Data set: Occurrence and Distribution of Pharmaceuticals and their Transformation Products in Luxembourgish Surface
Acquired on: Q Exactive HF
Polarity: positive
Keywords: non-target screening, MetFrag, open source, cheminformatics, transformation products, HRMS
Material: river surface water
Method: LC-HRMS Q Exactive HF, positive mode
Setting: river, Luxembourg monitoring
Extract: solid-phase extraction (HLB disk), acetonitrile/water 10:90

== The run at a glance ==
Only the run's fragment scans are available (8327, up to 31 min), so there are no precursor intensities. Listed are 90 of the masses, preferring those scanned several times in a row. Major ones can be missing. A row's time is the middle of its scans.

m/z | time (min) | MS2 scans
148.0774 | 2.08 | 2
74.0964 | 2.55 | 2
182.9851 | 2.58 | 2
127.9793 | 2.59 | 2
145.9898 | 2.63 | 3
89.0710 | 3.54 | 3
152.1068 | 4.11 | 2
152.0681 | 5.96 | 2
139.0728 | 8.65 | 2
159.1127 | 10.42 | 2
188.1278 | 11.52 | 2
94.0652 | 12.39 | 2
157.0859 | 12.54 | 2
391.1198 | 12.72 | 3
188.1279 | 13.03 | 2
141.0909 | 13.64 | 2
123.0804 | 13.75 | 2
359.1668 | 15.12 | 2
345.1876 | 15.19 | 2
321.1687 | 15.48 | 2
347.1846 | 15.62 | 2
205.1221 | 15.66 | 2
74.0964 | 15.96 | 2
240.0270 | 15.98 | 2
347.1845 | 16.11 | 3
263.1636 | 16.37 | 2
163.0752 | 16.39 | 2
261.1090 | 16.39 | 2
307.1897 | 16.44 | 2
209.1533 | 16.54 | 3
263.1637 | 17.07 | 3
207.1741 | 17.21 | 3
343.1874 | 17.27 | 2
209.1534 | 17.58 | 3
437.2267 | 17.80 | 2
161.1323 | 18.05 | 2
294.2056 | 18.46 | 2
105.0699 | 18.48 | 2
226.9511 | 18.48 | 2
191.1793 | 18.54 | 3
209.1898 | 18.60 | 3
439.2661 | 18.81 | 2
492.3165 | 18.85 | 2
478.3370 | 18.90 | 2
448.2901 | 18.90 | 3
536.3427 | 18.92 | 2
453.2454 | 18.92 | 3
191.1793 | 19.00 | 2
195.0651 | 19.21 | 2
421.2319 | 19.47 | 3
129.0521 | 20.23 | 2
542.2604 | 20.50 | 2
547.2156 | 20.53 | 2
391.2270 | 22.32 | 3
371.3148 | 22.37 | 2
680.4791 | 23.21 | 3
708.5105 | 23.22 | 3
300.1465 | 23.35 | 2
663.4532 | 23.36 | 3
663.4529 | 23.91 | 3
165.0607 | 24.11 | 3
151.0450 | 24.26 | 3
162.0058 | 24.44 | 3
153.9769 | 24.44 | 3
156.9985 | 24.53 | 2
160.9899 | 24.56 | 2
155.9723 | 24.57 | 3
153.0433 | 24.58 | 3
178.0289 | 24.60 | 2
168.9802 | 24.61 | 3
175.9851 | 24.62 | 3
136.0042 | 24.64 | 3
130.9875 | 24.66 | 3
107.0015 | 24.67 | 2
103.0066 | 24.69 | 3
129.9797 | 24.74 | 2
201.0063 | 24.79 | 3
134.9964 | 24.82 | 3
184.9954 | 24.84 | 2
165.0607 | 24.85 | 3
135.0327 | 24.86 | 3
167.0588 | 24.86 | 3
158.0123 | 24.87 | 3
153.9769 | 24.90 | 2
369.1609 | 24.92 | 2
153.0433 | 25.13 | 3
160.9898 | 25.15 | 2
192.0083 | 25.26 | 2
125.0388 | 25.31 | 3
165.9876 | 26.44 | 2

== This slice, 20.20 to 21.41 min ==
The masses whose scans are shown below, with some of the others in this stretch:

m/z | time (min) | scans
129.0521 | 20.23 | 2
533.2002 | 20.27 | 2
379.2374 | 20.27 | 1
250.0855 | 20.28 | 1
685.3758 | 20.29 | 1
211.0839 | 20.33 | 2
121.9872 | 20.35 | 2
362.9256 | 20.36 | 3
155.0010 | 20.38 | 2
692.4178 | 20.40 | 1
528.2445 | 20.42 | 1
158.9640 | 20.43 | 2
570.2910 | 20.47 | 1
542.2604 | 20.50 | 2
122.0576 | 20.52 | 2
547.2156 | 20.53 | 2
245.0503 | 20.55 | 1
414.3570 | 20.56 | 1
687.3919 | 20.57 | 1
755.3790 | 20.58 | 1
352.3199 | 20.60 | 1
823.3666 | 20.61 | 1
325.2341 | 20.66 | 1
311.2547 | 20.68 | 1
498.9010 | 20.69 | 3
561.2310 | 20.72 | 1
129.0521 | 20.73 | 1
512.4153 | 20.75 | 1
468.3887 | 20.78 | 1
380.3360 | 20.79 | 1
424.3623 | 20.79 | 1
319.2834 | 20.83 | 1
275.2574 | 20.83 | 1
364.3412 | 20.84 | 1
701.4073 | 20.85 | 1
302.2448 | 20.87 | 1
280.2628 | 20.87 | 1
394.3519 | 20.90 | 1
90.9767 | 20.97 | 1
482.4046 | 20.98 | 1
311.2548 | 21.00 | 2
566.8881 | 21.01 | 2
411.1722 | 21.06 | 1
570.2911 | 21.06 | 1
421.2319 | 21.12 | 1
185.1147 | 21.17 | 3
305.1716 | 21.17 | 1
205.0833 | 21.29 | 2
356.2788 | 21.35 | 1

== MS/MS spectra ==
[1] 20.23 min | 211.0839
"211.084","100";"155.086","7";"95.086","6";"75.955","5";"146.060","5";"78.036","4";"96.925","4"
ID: Best ion formula, uncertain: C11H12N2NaO+. This ion alone may not settle the call.

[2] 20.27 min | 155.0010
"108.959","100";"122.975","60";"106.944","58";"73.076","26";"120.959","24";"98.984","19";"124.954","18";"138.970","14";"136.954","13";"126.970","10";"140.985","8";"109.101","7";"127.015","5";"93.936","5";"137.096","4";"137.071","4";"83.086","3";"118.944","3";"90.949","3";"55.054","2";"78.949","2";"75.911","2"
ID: Neutral losses: CH4O to 122.975, C2H6O to 108.959.

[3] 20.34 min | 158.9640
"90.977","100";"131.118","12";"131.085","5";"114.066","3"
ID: Reads as salt cluster ion. Confidence 0.80.

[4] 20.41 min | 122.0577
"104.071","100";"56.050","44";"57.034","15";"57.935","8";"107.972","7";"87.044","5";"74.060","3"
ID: Best ion formula, uncertain: C7H8NO+.

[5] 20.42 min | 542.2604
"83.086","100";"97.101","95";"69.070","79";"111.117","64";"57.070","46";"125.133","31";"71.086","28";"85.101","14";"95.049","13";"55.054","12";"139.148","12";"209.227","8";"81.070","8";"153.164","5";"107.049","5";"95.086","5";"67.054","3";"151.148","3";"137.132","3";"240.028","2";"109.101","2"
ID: Ion C27H44NO6S2+, likely [M+NH4]+ of C27H40O6S2; structure open. This ion alone may not settle the call. Confidence 0.91.

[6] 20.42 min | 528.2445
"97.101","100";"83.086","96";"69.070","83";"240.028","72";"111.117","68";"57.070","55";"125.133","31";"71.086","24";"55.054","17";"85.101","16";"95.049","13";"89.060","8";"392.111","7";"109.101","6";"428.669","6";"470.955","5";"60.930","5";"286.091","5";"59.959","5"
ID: Best ion formula, uncertain: C26H42NO6S2+. Confidence 0.51.

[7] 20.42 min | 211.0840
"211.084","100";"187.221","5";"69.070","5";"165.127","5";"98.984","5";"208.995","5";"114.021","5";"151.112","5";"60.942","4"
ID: Best ion formula, uncertain: C11H12N2NaO+. This ion alone may not settle the call.

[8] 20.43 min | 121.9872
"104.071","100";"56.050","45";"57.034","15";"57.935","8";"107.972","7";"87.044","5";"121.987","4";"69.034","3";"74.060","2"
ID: Reads as inorganic or metal-containing ion. A better scan would help confirm this. Confidence 0.78.

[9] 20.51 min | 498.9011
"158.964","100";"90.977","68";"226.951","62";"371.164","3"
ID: Reads as salt cluster ion. Confidence 0.96.

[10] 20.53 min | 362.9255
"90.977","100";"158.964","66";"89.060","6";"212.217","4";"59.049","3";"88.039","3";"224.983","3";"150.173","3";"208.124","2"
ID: Reads as salt cluster ion. Confidence 0.94.

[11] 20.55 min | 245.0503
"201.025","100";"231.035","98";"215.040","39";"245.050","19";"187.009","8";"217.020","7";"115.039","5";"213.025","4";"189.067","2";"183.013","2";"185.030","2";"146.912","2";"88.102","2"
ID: Neutral losses: CH2O to 215.040. Ranked ion formulas (unconfirmed): C10H14ClN2OS+ 0.23.

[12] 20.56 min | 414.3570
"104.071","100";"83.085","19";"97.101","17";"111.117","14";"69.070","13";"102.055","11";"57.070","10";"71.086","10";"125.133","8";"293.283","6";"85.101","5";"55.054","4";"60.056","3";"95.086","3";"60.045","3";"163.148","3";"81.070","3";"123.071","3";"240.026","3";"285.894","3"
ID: Ion formula C24H48NO4+; adduct and structure open. Confidence 1.00. Class: Carboxylic acids and derivatives.

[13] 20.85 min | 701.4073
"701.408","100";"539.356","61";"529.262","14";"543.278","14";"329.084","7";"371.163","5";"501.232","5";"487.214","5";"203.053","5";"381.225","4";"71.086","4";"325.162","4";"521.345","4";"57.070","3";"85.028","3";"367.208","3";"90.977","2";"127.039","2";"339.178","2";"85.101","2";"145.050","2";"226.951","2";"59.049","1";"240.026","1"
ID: Ion C34H62NaO13+, likely [M+Na]+ of C34H62O13; structure open. Confidence 0.97.

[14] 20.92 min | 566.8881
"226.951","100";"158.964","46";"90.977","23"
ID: Reads as salt cluster ion. Confidence 0.80.

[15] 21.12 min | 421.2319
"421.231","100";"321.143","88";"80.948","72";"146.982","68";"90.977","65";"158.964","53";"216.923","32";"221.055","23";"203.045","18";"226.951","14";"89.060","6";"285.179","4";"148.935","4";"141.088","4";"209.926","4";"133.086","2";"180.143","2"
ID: [M+Na]+ of C18H39O7P; probably Tri(butoxyethyl)phosphate, CCCCOCCOP(=O)(OCCOCCCC)OCCOCCCC or a near isomer.

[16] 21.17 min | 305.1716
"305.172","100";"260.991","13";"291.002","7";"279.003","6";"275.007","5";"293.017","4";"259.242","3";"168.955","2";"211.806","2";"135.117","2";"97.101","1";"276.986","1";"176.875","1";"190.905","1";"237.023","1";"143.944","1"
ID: Low-mass fragments fit 135.117 C10H15+, 97.101 C7H13+.

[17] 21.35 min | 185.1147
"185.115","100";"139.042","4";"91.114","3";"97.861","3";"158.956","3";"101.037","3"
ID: Best ion formula, uncertain: C8H18NaO3+.

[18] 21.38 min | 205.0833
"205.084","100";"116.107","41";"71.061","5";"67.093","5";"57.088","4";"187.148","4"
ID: Low-mass fragments fit 116.107 C6H14NO+, 71.061 C3H7N2+.

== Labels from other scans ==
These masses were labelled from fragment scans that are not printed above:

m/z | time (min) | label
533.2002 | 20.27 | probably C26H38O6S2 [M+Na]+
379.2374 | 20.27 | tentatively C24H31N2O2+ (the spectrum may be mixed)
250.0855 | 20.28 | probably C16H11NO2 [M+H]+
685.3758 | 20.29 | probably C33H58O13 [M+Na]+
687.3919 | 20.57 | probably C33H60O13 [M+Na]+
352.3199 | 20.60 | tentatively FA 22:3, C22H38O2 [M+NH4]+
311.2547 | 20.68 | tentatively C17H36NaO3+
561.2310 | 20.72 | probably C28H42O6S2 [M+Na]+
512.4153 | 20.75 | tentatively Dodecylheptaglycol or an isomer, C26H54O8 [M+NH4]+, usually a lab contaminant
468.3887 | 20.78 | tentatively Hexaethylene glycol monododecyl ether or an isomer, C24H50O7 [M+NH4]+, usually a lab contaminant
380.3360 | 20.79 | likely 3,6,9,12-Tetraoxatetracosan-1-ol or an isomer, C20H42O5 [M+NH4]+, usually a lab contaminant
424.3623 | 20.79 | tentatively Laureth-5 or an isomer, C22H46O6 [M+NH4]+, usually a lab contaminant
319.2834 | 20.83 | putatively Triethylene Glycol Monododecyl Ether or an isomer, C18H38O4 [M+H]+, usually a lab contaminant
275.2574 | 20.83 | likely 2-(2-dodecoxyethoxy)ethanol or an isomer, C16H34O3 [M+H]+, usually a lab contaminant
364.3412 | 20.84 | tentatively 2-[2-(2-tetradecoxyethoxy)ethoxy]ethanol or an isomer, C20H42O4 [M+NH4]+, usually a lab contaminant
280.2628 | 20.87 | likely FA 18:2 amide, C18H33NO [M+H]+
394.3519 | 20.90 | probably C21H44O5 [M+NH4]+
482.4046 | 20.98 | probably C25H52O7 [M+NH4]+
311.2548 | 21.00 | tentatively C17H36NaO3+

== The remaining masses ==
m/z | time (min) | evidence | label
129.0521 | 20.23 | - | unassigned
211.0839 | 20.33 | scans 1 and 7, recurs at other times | tentatively C11H12N2NaO+ (perhaps background, or a peak's tail)
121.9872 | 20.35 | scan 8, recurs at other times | probably an inorganic or metal-containing ion (perhaps background, or a peak's tail)
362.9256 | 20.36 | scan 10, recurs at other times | probably a salt cluster ion (perhaps background, or a peak's tail)
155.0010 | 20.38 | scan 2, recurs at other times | unassigned (perhaps background, or a peak's tail)
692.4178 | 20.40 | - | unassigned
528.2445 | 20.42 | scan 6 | tentatively C26H42NO6S2+
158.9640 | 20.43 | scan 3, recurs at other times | probably a salt cluster ion (perhaps background, or a peak's tail)
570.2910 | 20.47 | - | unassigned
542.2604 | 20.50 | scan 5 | probably C27H40O6S2 [M+NH4]+
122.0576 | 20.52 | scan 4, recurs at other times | tentatively C7H8NO+ (perhaps background, or a peak's tail)
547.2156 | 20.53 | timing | probably [M+Na]+ of the molecule that gives 542.2604 (C27H40O6S2)
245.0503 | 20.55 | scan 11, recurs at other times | unassigned (perhaps background, or a peak's tail)
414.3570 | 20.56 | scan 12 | C24H48NO4+
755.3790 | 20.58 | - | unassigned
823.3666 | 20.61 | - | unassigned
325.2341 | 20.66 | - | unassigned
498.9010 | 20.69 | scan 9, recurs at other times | probably a salt cluster ion (perhaps background, or a peak's tail)
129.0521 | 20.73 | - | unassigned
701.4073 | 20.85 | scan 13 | probably C34H62O13 [M+Na]+
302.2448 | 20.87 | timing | probably [M+Na]+ of the molecule that gives 280.2628 (likely FA 18:2 amide)
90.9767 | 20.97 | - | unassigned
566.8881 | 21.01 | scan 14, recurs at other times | probably a salt cluster ion (perhaps background, or a peak's tail)
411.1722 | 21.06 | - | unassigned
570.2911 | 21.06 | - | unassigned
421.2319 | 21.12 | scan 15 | likely Tri(butoxyethyl)phosphate or an isomer, C18H39O7P [M+Na]+, usually a lab contaminant
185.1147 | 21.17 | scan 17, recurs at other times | tentatively C8H18NaO3+ (perhaps background, or a peak's tail)
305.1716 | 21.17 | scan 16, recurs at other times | unassigned (perhaps background, or a peak's tail)
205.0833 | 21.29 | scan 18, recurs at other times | unassigned (perhaps background, or a peak's tail)
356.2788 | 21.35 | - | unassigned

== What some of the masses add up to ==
- At 20.50 min, 2 masses probably come from one molecule, C27H40O6S2: 542.2604 [M+NH4]+ and 547.2156 [M+Na]+.
- At 20.87 min, 2 masses probably come from one molecule, likely FA 18:2 amide (C18H33NO): 280.2628 [M+H]+ and 302.2448 [M+Na]+.